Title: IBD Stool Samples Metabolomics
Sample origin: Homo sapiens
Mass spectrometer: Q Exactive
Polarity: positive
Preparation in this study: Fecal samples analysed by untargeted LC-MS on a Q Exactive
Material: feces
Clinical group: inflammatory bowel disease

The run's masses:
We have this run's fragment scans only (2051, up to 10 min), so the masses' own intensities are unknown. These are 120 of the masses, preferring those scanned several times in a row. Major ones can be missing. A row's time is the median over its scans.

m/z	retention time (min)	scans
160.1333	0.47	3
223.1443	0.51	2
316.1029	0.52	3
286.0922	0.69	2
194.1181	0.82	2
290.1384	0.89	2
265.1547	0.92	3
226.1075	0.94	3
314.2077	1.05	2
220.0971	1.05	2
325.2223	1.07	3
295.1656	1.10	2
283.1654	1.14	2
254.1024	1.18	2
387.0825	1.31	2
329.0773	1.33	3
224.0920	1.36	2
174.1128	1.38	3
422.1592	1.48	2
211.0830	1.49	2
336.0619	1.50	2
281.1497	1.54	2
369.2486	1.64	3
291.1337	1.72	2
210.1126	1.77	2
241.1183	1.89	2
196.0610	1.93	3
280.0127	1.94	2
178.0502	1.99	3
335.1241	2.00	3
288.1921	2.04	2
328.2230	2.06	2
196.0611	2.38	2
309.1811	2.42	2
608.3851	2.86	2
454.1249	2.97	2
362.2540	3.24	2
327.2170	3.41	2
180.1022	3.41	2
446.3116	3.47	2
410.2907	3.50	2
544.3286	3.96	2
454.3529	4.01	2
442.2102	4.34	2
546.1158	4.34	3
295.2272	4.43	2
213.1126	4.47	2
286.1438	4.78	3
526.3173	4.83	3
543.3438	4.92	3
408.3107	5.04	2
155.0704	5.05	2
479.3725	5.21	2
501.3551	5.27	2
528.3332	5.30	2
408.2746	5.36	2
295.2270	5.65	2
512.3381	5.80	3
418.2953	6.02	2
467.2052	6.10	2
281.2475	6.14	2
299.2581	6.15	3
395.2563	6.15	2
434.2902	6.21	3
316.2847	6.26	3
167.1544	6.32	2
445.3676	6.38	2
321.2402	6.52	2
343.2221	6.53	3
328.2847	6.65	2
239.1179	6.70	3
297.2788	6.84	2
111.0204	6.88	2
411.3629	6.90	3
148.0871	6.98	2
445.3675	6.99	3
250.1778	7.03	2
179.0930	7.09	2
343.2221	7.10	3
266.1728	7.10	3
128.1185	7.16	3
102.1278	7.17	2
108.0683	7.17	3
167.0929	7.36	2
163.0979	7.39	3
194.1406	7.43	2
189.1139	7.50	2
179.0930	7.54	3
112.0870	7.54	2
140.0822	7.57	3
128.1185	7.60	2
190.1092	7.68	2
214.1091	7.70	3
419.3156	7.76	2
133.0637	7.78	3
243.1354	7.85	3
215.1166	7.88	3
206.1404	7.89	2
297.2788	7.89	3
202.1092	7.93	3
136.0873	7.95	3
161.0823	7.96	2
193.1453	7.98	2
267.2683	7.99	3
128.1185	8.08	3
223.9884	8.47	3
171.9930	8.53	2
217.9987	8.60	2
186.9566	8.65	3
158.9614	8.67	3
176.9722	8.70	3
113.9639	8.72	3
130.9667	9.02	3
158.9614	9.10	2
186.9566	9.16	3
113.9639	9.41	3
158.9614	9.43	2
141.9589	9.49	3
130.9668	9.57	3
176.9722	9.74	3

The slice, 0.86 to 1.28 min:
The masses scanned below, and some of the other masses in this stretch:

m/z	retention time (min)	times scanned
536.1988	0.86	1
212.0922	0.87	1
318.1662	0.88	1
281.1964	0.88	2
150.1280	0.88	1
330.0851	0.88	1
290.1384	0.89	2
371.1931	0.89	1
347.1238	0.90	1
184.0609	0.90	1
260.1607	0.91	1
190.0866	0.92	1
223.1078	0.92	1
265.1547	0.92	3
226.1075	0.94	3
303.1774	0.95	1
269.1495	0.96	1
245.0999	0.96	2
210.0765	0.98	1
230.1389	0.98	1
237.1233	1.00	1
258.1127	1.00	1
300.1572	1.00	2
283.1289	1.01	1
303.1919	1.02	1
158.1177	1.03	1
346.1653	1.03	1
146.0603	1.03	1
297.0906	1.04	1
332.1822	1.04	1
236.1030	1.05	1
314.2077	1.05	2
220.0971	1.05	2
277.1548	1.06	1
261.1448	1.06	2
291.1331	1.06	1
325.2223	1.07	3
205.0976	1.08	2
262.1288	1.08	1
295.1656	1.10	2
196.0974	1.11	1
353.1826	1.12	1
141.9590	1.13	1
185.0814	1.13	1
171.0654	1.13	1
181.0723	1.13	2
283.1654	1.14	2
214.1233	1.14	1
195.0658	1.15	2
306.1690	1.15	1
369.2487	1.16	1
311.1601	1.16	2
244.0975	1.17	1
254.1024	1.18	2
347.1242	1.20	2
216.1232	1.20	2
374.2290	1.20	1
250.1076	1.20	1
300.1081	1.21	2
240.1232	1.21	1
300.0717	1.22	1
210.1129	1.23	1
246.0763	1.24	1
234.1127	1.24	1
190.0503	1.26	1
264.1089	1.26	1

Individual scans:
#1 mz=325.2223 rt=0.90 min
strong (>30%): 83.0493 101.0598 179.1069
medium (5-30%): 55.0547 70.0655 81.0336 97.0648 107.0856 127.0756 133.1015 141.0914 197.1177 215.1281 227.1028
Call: Low-mass fragments fit 107.0856 C8H11+, 101.0598 C5H9O2+, 97.0648 C6H9O+, 83.0493 C5H7O+, 81.0336 C5H5O+, 70.0655 C4H8N+, 55.0547 C4H7+.

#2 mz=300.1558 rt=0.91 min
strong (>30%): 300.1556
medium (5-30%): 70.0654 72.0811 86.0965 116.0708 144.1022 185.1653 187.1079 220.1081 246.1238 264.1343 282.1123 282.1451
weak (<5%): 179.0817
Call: Tentative composition C13H22N3O5+. This spectrum alone may not be enough to confirm it.
Annotated peaks: 300.1556 = precursor; 282.1451 = C13H20N3O4+ (loss of H2O); 264.1343 = C13H18N3O3+ (loss of 2 H2O); 246.1238 = C13H16N3O2+ (loss of 3 H2O); 220.1081 = C11H14N3O2+; 187.1079 = C8H15N2O3+ (loss of C5H7NO2); 185.1653 = C10H21N2O+ (loss of C3HNO4); 179.0817 = C9H11N2O2+ (loss of C4H11NO3); 144.1022 = C7H14NO2+ (loss of C6H8N2O3); 116.0708 = C5H10NO2+ (loss of C8H12N2O3); 86.0965 = C5H12N+; 72.0811 = C4H10N+; 70.0654 = C4H8N+

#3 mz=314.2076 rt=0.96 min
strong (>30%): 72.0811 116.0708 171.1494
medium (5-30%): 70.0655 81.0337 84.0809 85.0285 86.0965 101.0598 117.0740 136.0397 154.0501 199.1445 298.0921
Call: [M+H]+ of C15H27N3O4; a weak lead is Val-Val-Pro, CC(C)C(N)C(=O)NC(C(=O)N1CCCC1C(=O)O)C(C)C or something close to it. Likely class: Carboxylic acids and derivatives.
Annotated peaks: 199.1445 = C10H19N2O2+ (loss of C5H9NO2); 171.1494 = C9H19N2O+ (loss of C6H9NO3); 154.0501 = C7H8NO3+ (loss of C8H20N2O); 136.0397 = C7H6NO2+; 116.0708 = C5H10NO2+ (loss of C10H18N2O2); 101.0598 = C5H9O2+; 86.0965 = C5H12N+; 85.0285 = C4H5O2+; 84.0809 = C5H10N+; 81.0337 = C5H5O+; 72.0811 = C4H10N+; 70.0655 = C4H8N+

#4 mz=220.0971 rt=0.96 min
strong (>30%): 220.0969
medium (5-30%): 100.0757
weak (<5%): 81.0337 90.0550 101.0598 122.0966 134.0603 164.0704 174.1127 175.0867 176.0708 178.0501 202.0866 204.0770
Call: The ion is C12H14NO3+.
Annotated peaks: 220.0969 = precursor; 202.0866 = C12H12NO2+ (loss of H2O); 178.0501 = C9H8NO3+ (loss of C3H6); 176.0708 = C10H10NO2+ (loss of C2H4O); 164.0704 = C9H10NO2+ (loss of C3H4O); 134.0603 = C8H8NO+ (loss of C4H6O2); 122.0966 = C8H12N+ (loss of C4H2O3); 101.0598 = C5H9O2+ (loss of C7H5NO); 100.0757 = C5H10NO+ (loss of C7H4O2); 90.0550 = C3H8NO2+ (loss of C9H6O); 81.0337 = C5H5O+ (loss of C7H9NO2)

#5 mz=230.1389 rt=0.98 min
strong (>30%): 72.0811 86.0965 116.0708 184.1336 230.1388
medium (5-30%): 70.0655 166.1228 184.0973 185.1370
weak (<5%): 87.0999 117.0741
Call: C11H20NO4+; most likely C11H19NO4 as [M+H]+. No structure assigned. Likely class: Carboxylic acids and derivatives.
Annotated peaks: 230.1388 = precursor; 184.1336 = C10H18NO2+ (loss of CH2O2); 184.0973 = C9H14NO3+ (loss of C2H6O); 166.1228 = C10H16NO+ (loss of CH2O2 + H2O); 116.0708 = C5H10NO2+ (loss of C6H10O2); 86.0965 = C5H12N+ (loss of C6H8O4); 72.0811 = C4H10N+ (loss of C7H10O4); 70.0655 = C4H8N+ (loss of C7H12O4)

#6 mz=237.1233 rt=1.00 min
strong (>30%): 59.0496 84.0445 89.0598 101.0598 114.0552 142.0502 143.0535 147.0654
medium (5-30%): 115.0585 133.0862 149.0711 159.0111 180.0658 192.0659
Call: Tentative composition C12H17N2O3+.
Annotated peaks: 192.0659 = C10H10NO3+ (loss of C2H7N); 180.0658 = C9H10NO3+ (loss of C3H7N); 142.0502 = C6H8NO3+ (loss of C6H9N); 114.0552 = C5H8NO2+ (loss of C7H9NO); 101.0598 = C5H9O2+ (loss of C7H8N2O); 84.0445 = C4H6NO+ (loss of C8H11NO2); 59.0496 = C3H7O+ (loss of C9H10N2O2)

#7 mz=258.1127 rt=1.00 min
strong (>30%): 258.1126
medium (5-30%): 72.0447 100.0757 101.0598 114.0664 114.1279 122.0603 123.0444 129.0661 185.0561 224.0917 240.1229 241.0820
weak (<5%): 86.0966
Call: Tentative composition C15H16NO3+.

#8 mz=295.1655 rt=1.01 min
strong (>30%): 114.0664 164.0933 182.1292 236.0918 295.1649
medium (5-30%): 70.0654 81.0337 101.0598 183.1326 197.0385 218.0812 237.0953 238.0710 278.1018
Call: The ion is C15H23N2O4+. A better scan would help confirm this.

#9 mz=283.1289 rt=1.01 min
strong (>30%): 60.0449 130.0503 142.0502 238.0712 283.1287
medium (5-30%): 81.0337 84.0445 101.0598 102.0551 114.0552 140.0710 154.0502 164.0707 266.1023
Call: C13H19N2O5+; most likely C13H15NO5 as [M+NH4]+. No structure assigned.
Annotated peaks: 283.1287 = precursor; 266.1023 = C13H16NO5+ (loss of NH3); 238.0712 = C11H12NO5+ (loss of C2H7N); 164.0707 = C9H10NO2+ (loss of C4H9NO3); 154.0502 = C7H8NO3+ (loss of C6H11NO2); 142.0502 = C6H8NO3+ (loss of C7H11NO2); 140.0710 = C7H10NO2+ (loss of C6H9NO3); 130.0503 = C5H8NO3+ (loss of C8H11NO2); 114.0552 = C5H8NO2+ (loss of C8H11NO3); 102.0551 = C4H8NO2+ (loss of C9H11NO3); 101.0598 = C5H9O2+ (loss of C8H10N2O3); 84.0445 = C4H6NO+ (loss of C9H13NO4); 81.0337 = C5H5O+; 60.0449 = C2H6NO+

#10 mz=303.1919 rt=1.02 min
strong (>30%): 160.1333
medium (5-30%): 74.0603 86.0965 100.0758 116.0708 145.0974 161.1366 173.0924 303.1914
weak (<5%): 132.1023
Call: C14H27N2O5+; most likely C14H26N2O5 as [M+H]+. No structure assigned. Likely class: Carboxylic acids and derivatives.
Annotated peaks: 303.1914 = precursor; 173.0924 = C7H13N2O3+ (loss of C7H14O2); 160.1333 = C8H18NO2+ (loss of C6H9NO3); 145.0974 = C6H13N2O2+ (loss of C8H14O3); 132.1023 = C6H14NO2+ (loss of C8H13NO3); 116.0708 = C5H10NO2+ (loss of C9H17NO3); 100.0758 = C5H10NO+; 86.0965 = C5H12N+; 74.0603 = C3H8NO+

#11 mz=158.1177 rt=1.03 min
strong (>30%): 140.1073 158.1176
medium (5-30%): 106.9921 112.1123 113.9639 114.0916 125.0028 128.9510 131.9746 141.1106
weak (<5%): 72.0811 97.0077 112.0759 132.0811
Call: The ion is C8H16NO2+.
Annotated peaks: 158.1176 = precursor; 140.1073 = C8H14NO+ (loss of H2O); 114.0916 = C6H12NO+ (loss of C2H4O); 112.1123 = C7H14N+ (loss of CH2O2); 112.0759 = C6H10NO+ (loss of C2H6O); 72.0811 = C4H10N+ (loss of C4H6O2)

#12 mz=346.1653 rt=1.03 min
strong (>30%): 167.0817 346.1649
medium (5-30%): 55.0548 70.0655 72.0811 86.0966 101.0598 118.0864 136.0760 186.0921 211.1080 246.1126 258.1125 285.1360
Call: Low-mass fragments fit 167.0817 C8H11N2O2+, 136.0760 C8H10NO+, 118.0864 C5H12NO2+, 101.0598 C5H9O2+, 86.0966 C5H12N+, 72.0811 C4H10N+, 70.0655 C4H8N+, 55.0548 C4H7+.

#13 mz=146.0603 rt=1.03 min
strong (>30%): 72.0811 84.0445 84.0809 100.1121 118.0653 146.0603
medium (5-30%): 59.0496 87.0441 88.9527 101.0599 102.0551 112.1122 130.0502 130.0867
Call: The ion is C9H8NO+. A better scan would help confirm this. Some main peaks are unassigned, so the spectrum may be mixed.

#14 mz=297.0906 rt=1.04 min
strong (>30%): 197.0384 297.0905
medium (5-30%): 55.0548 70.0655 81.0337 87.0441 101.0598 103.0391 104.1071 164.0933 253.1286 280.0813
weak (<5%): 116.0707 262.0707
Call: Low-mass fragments fit 116.0707 C5H10NO2+, 103.0391 C4H7O3+, 101.0598 C5H9O2+, 87.0441 C4H7O2+, 81.0337 C5H5O+, 70.0655 C4H8N+, 55.0548 C4H7+.

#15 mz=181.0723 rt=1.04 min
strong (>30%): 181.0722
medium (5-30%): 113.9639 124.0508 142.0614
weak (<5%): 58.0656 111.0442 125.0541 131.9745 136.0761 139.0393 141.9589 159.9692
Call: [M+H]+ of C7H8N4O2, probably Theophylline, Cn1c(=O)c2[nH]cnc2n(C)c1=O. Likely class: Imidazopyrimidines.
Chance of each structure for C7H8N4O2 [M+H]+: Theophylline, Cn1c(=O)c2[nH]cnc2n(C)c1=O: 0.83; Paraxanthine, Cn1c(O)nc2ncn(C)c2c1=O: 0.07; something else: 0.10
Annotated peaks: 181.0722 = precursor; 142.0614 = C5H8N3O2+ (loss of C2HN); 124.0508 = C5H6N3O+ (loss of C2H3NO)

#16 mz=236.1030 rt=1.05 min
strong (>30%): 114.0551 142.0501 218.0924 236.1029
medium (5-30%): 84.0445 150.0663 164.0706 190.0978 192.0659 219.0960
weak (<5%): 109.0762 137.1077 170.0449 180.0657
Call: C11H14N3O3+; most likely C11H13N3O3 as [M+H]+. No structure assigned.
Chance of each structure for C11H13N3O3 [M+H]+: 4-[(2-oxo-1,3-dihydrobenzimidazol-5-yl)amino]butanoic acid, O=C(O)CCCNc1ccc2[nH]c(=O)[nH]c2c1: 0.17; something else: 0.83
Annotated peaks: 236.1029 = precursor; 218.0924 = C11H12N3O2+ (loss of H2O); 192.0659 = C10H10NO3+ (loss of CH4N2); 190.0978 = C10H12N3O+ (loss of CH2O2); 180.0657 = C9H10NO3+ (loss of C2H4N2); 164.0706 = C9H10NO2+ (loss of C2H4N2O); 150.0663 = C7H8N3O+ (loss of C4H6O2); 142.0501 = C6H8NO3+ (loss of C5H6N2); 137.1077 = C8H13N2+ (loss of C3HNO3); 114.0551 = C5H8NO2+ (loss of C6H6N2O); 109.0762 = C6H9N2+ (loss of C5H5NO3); 84.0445 = C4H6NO+ (loss of C7H8N2O2)

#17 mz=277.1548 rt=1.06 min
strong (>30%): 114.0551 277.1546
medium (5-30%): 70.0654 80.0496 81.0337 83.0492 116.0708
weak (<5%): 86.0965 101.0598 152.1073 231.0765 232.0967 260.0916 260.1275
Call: Tentatively O=C(O)C1CCCN1C(=O)CCCC[n+]1ccccc1 (C15H21N2O3, [M]+). Likely class: Carboxylic acids and derivatives.
Chance of each structure for C15H21N2O3 [M]+: O=C(O)C1CCCN1C(=O)CCCC[n+]1ccccc1: 0.67; something else: 0.33
Annotated peaks: 277.1546 = precursor; 232.0967 = C13H14NO3+ (loss of C2H7N); 152.1073 = C9H14NO+ (loss of C6H7NO2); 116.0708 = C5H10NO2+ (loss of C10H11NO); 114.0551 = C5H8NO2+ (loss of C10H13NO); 101.0598 = C5H9O2+ (loss of C10H12N2O); 86.0965 = C5H12N+ (loss of C10H9NO3); 83.0492 = C5H7O+ (loss of C10H14N2O2); 81.0337 = C5H5O+ (loss of C10H16N2O2); 80.0496 = C5H6N+ (loss of C10H15NO3); 70.0654 = C4H8N+

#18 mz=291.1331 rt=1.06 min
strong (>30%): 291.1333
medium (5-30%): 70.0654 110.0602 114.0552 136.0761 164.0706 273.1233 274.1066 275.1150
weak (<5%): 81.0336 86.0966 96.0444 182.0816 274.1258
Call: Tentative composition C15H19N2O4+. A better scan would help confirm this.
Annotated peaks: 291.1333 = precursor; 275.1150 = C15H17NO4+•; 273.1233 = C15H17N2O3+ (loss of H2O); 182.0816 = C9H12NO3+ (loss of C6H7NO); 164.0706 = C9H10NO2+ (loss of C6H9NO2); 136.0761 = C8H10NO+ (loss of C7H9NO3); 114.0552 = C5H8NO2+ (loss of C10H11NO2); 110.0602 = C6H8NO+ (loss of C9H11NO3); 96.0444 = C5H6NO+ (loss of C10H13NO3); 86.0966 = C5H12N+; 81.0336 = C5H5O+; 70.0654 = C4H8N+

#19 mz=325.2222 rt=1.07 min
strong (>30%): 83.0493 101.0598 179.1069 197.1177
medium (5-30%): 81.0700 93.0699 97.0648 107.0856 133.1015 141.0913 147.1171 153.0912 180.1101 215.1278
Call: Low-mass fragments fit 107.0856 C8H11+, 101.0598 C5H9O2+, 97.0648 C6H9O+, 93.0699 C7H9+, 83.0493 C5H7O+, 81.0700 C6H9+. Formula candidates: C15H33O7+, score 0.18.

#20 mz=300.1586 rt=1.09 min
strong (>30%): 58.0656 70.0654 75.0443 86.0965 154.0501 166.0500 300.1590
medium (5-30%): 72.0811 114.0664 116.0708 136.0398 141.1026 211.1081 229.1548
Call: Formula candidates: C18H22NO3+, score 0.78. The first would be C18H21NO3 as [M+H]+. Assuming C18H22NO3+: assigned ions: 166.0500 C8H8NO3+, 154.0501 C7H8NO3+, 136.0398 C7H6NO2+, 116.0708 C5H10NO2+, 86.0965 C5H12N+, 75.0443 C3H7O2+, 72.0811 C4H10N+, 70.0654 C4H8N+, 58.0656 C3H8N+.

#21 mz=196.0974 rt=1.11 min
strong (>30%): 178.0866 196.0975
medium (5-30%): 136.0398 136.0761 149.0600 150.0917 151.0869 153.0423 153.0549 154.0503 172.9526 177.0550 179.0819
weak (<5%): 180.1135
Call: C10H14NO3+; most likely C10H13NO3 as [M+H]+. No structure assigned.
Chance of each structure for C10H13NO3 [M+H]+: 4-hydroxy-3-(propylamino)benzoic acid, CCCNc1cc(C(=O)O)ccc1O: 0.14; CCCNc1ccc(C(=O)O)cc1O (in silico): 0.05; something else: 0.81
Annotated peaks: 196.0975 = precursor; 178.0866 = C10H12NO2+ (loss of H2O); 154.0503 = C7H8NO3+ (loss of C3H6); 153.0549 = C8H9O3+ (loss of C2H5N); 153.0423 = C7H7NO3+•; 150.0917 = C9H12NO+ (loss of CH2O2); 149.0600 = C9H9O2+ (loss of CH5NO); 136.0761 = C8H10NO+ (loss of C2H4O2); 136.0398 = C7H6NO2+ (loss of C3H8O)

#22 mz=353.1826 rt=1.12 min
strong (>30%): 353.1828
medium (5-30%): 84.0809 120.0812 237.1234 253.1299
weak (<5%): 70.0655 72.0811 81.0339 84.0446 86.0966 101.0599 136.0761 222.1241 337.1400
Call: Low-mass fragments fit 136.0761 C8H10NO+, 120.0812 C8H10N+, 101.0599 C5H9O2+, 86.0966 C5H12N+, 84.0809 C5H10N+, 84.0446 C4H6NO+, 81.0339 C5H5O+, 72.0811 C4H10N+, 70.0655 C4H8N+. Formula candidates: C16H25N4O5+, score 0.15.

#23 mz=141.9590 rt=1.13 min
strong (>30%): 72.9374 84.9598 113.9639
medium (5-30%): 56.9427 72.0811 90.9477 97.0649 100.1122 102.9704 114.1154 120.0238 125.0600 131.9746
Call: Likely inorganic or metal-containing ion.

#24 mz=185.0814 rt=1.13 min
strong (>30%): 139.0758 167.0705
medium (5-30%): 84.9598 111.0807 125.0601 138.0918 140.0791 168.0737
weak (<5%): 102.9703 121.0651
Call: C9H13O4+; most likely C9H12O4 as [M+H]+. No structure assigned.
Annotated peaks: 167.0705 = C9H11O3+ (loss of H2O); 139.0758 = C8H11O2+ (loss of CH2O2); 125.0601 = C7H9O2+ (loss of C2H4O2); 121.0651 = C8H9O+ (loss of CH2O2 + H2O); 111.0807 = C7H11O+ (loss of C2H2O3)

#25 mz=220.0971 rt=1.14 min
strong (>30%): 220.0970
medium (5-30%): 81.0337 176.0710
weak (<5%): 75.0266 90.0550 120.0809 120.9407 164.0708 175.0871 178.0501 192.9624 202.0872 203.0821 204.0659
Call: Tentative composition C12H14NO3+.
Annotated peaks: 220.0970 = precursor; 204.0659 = C11H10NO3+ (loss of CH4); 202.0872 = C12H12NO2+ (loss of H2O); 178.0501 = C9H8NO3+ (loss of C3H6); 176.0710 = C10H10NO2+ (loss of C2H4O); 164.0708 = C9H10NO2+ (loss of C3H4O); 120.0809 = C8H10N+ (loss of C4H4O3); 90.0550 = C3H8NO2+ (loss of C9H6O); 81.0337 = C5H5O+ (loss of C7H9NO2)

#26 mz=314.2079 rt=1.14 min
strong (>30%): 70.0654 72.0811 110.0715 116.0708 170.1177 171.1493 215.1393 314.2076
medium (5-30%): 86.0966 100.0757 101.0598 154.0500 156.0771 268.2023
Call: C15H28N3O4+; most likely C15H27N3O4 as [M+H]+. No structure assigned.
Chance of each structure for C15H27N3O4 [M+H]+: Val-Val-Pro, CC(C)C(N)C(=O)NC(C(=O)N1CCCC1C(=O)O)C(C)C: 0.52; something else: 0.48
Annotated peaks: 314.2076 = precursor; 268.2023 = C14H26N3O2+ (loss of CH2O2); 215.1393 = C10H19N2O3+ (loss of C5H9NO); 171.1493 = C9H19N2O+ (loss of C6H9NO3); 170.1177 = C9H16NO2+ (loss of C6H12N2O2); 156.0771 = C6H10N3O2+ (loss of C9H18O2); 154.0500 = C7H8NO3+ (loss of C8H20N2O); 116.0708 = C5H10NO2+ (loss of C10H18N2O2); 110.0715 = C5H8N3+; 101.0598 = C5H9O2+; 100.0757 = C5H10NO+; 86.0966 = C5H12N+; 72.0811 = C4H10N+; 70.0654 = C4H8N+

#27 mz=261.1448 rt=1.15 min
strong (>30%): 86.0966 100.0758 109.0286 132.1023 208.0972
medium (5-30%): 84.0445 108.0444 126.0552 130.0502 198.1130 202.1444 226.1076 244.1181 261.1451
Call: [M+H]+ of C11H20N2O5; a weak lead is gamma-Glutamylleucine, CC(C)CC(NC(=O)CCC(N)C(=O)O)C(=O)O or something close to it. Likely class: Carboxylic acids and derivatives.
Chance of each structure for C11H20N2O5 [M+H]+: gamma-Glutamylleucine, CC(C)CC(NC(=O)CCC(N)C(=O)O)C(=O)O: 0.26; gamma-Glu-Ile, CCC(C)C(NC(=O)CCC(N)C(=O)O)C(=O)O: 0.07; something else: 0.67
Annotated peaks: 261.1451 = precursor; 244.1181 = C11H18NO5+ (loss of NH3); 226.1076 = C11H16NO4+ (loss of H2O + NH3); 208.0972 = C11H14NO3+ (loss of 2 H2O + NH3); 202.1444 = C10H20NO3+ (loss of CHNO2); 198.1130 = C10H16NO3+ (loss of CH5NO2); 132.1023 = C6H14NO2+ (loss of C5H7NO3); 130.0502 = C5H8NO3+ (loss of C6H13NO2); 126.0552 = C6H8NO2+ (loss of C5H13NO3); 109.0286 = C6H5O2+; 108.0444 = C6H6NO+; 100.0758 = C5H10NO+ (loss of C6H11NO4); 86.0966 = C5H12N+ (loss of C6H9NO5); 84.0445 = C4H6NO+ (loss of C7H15NO4)

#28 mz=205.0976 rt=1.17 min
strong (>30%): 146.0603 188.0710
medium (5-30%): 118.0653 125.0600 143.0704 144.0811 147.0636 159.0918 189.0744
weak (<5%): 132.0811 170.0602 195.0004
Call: Tryptophan, C11H12N2O2, [M+H]+, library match (level 2). SMILES NC(Cc1c[nH]c2ccccc12)C(=O)O The spectrum does not separate it from O=C(O)CNCc1c[nH]c2ccccc12. Class: Organoheterocyclic compounds > Indoles and derivatives.
Annotated peaks: 188.0710 = C11H10NO2+ (loss of NH3); 170.0602 = C11H8NO+ (loss of H2O + NH3); 159.0918 = C10H11N2+ (loss of CH2O2); 146.0603 = C9H8NO+ (loss of C2H5NO); 144.0811 = C10H10N+ (loss of CH3NO2); 132.0811 = C9H10N+ (loss of C2H3NO2); 118.0653 = C8H8N+ (loss of C3H5NO2)

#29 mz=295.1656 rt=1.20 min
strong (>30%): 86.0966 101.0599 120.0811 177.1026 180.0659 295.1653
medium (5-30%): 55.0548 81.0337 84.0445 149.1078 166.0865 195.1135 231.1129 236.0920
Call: Tentative composition C15H23N2O4+.
Annotated peaks: 295.1653 = precursor; 236.0920 = C12H14NO4+ (loss of C3H9N); 231.1129 = C13H15N2O2+; 195.1135 = C10H15N2O2+ (loss of C5H8O2); 180.0659 = C9H10NO3+ (loss of C6H13NO); 177.1026 = C10H13N2O+ (loss of C5H10O3); 166.0865 = C9H12NO2+ (loss of C6H11NO2); 149.1078 = C9H13N2+ (loss of C6H10O4); 120.0811 = C8H10N+ (loss of C7H13NO4); 101.0599 = C5H9O2+ (loss of C10H14N2O2); 86.0966 = C5H12N+; 84.0445 = C4H6NO+; 81.0337 = C5H5O+; 55.0548 = C4H7+

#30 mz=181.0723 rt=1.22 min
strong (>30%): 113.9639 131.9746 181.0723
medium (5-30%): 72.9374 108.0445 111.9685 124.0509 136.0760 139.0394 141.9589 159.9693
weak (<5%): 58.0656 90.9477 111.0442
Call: The ion is C7H9N4O2+. Some main peaks are unassigned, so the spectrum may be mixed.

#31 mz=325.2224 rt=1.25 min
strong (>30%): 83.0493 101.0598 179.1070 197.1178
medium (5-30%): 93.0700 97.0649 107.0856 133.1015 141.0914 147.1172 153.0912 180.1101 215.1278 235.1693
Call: Tentative composition C15H33O7+. This spectrum alone may not be enough to confirm it.
Chance of each structure for C15H32O7 [M+H]+: CC(O)COCC(COCC(C)OCC(C)O)OCC(C)O: 0.13; something else: 0.87
Annotated peaks: 235.1693 = C15H23O2+; 153.0912 = C9H13O2+; 147.1172 = C11H15+; 141.0914 = C8H13O2+; 133.1015 = C10H13+; 107.0856 = C8H11+; 101.0598 = C5H9O2+; 97.0649 = C6H9O+; 93.0700 = C7H9+; 83.0493 = C5H7O+

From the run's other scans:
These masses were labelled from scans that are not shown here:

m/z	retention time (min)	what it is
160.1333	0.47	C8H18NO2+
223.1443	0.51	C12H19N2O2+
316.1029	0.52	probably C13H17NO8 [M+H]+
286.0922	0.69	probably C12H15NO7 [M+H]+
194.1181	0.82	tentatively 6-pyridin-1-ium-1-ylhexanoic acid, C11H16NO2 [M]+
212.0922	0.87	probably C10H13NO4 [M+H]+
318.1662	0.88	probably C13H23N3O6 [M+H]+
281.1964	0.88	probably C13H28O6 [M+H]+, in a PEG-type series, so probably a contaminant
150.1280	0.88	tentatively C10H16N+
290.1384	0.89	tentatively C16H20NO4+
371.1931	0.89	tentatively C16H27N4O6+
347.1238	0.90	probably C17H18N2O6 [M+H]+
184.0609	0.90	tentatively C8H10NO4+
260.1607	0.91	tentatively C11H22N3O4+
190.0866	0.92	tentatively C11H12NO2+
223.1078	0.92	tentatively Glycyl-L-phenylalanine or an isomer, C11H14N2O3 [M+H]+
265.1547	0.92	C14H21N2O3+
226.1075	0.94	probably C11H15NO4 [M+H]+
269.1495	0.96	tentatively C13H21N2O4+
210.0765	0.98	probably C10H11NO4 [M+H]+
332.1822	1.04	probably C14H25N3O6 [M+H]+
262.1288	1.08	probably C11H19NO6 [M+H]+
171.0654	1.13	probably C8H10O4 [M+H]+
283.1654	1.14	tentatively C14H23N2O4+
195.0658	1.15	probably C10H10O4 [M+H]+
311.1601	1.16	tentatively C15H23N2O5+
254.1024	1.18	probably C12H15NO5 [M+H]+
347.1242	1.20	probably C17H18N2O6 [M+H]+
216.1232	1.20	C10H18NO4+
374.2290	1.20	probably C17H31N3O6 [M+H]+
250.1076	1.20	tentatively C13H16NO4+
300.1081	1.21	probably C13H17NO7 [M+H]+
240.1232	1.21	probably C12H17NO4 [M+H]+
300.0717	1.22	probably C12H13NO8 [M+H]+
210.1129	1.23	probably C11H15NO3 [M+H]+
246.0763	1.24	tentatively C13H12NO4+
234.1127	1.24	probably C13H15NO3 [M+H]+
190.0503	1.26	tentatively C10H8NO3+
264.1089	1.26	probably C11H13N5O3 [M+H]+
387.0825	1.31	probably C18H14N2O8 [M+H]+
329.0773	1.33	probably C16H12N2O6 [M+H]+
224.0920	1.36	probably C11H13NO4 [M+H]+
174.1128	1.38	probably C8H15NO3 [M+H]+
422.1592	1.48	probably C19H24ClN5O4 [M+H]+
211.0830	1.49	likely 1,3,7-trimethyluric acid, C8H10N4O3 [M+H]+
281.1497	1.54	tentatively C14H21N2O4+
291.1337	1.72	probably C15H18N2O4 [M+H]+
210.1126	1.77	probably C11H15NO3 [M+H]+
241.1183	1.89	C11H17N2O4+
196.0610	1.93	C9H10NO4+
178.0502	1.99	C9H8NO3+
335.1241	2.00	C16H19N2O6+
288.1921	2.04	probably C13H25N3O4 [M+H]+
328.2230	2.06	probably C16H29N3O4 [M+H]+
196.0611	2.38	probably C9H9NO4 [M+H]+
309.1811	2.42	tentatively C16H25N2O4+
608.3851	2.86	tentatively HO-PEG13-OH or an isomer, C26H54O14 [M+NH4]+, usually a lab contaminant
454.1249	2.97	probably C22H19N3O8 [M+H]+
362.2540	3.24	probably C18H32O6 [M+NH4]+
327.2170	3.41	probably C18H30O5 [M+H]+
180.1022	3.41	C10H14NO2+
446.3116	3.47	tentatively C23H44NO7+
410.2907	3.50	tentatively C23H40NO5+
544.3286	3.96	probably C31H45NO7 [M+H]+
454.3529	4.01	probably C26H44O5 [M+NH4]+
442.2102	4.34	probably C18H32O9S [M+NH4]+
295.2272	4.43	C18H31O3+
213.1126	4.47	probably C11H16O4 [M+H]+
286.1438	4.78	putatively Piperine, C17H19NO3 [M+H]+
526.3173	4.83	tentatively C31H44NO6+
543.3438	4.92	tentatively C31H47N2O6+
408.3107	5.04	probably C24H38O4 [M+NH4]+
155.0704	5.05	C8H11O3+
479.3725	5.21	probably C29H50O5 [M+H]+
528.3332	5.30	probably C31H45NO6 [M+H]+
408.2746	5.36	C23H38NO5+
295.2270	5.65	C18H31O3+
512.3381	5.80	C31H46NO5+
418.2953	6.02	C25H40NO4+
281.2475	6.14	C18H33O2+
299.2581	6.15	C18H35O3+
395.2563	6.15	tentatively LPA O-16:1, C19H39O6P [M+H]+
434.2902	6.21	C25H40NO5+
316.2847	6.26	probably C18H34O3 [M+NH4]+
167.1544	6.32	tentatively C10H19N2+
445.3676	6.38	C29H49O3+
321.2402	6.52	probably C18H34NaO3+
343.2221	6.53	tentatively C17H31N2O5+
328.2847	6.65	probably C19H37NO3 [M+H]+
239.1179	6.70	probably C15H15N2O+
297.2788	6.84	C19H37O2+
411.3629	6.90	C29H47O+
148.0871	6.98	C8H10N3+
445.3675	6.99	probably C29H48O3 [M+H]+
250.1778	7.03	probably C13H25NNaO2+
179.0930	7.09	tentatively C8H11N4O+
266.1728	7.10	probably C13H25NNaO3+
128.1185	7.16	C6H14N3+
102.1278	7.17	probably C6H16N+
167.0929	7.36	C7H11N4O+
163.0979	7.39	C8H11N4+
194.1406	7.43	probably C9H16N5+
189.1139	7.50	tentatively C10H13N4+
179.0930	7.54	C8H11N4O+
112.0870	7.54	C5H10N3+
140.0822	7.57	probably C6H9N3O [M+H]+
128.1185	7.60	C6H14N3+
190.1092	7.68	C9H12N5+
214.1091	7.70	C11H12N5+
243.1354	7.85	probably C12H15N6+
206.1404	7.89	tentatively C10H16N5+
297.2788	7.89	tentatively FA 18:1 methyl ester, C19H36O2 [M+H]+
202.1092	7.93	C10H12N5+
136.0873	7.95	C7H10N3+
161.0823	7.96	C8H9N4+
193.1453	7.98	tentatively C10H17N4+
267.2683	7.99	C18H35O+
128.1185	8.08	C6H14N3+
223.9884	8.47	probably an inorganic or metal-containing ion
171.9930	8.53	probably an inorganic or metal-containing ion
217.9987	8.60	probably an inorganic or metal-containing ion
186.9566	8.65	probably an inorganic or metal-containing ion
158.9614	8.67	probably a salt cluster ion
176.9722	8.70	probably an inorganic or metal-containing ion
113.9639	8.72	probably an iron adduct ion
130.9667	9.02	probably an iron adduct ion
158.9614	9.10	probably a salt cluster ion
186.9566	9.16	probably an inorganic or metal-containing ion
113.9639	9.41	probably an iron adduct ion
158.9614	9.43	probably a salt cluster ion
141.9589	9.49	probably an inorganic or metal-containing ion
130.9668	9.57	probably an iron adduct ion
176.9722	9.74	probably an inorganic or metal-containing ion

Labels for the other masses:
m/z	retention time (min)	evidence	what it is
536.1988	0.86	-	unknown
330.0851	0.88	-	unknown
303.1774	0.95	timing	probably [M+Na]+ of the molecule that gives 281.1964 (C13H28O6), in a PEG-type series, so probably a contaminant
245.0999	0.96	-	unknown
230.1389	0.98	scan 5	probably C11H19NO4 [M+H]+
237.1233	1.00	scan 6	tentatively C12H17N2O3+
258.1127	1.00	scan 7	tentatively C15H16NO3+
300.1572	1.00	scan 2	tentatively C13H22N3O5+
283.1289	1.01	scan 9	probably C13H15NO5 [M+NH4]+
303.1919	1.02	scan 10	probably C14H26N2O5 [M+H]+
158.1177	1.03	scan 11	C8H16NO2+
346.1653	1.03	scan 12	unknown
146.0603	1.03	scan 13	probably C9H8NO+ (the spectrum may be mixed)
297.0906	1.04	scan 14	unknown
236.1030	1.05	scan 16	probably C11H13N3O3 [M+H]+
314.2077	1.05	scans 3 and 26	tentatively Val-Val-Pro or an isomer, C15H27N3O4 [M+H]+
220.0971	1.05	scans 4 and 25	C12H14NO3+
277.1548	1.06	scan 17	tentatively O=C(O)C1CCCN1C(=O)CCCC[n+]1ccccc1, C15H21N2O3 [M]+
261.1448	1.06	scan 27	tentatively gamma-Glutamylleucine or an isomer, C11H20N2O5 [M+H]+
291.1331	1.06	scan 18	tentatively C15H19N2O4+
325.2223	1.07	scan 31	tentatively C15H33O7+, in a PEG-type series, so probably a contaminant
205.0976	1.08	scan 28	putatively Tryptophan or an isomer, C11H12N2O2 [M+H]+
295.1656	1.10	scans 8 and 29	probably C15H23N2O4+
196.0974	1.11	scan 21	probably C10H13NO3 [M+H]+
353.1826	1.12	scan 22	unknown
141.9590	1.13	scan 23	probably an inorganic or metal-containing ion
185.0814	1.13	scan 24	probably C9H12O4 [M+H]+
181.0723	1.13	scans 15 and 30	likely Theophylline, C7H8N4O2 [M+H]+
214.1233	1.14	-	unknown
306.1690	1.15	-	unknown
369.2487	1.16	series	probably an ethoxylated polymer, one of a series 44.026 Da apart in neutral mass
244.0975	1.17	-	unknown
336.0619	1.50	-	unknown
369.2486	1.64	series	probably an ethoxylated polymer, one of a series 44.026 Da apart in neutral mass
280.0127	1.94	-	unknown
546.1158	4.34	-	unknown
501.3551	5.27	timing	probably [M+Na]+ of the molecule that gives 479.3725 (C29H50O5)
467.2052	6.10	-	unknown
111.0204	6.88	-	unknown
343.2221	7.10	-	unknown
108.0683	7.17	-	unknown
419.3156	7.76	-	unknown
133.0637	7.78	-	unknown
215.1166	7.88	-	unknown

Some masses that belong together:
- At 0.88 min, 2 masses probably come from one molecule, C13H28O6, in a PEG-type series, so probably a contaminant: 281.1964 [M+H]+ and 303.1774 [M+Na]+.
- At 5.21 min, 2 masses probably come from one molecule, C29H50O5: 479.3725 [M+H]+ and 501.3551 [M+Na]+.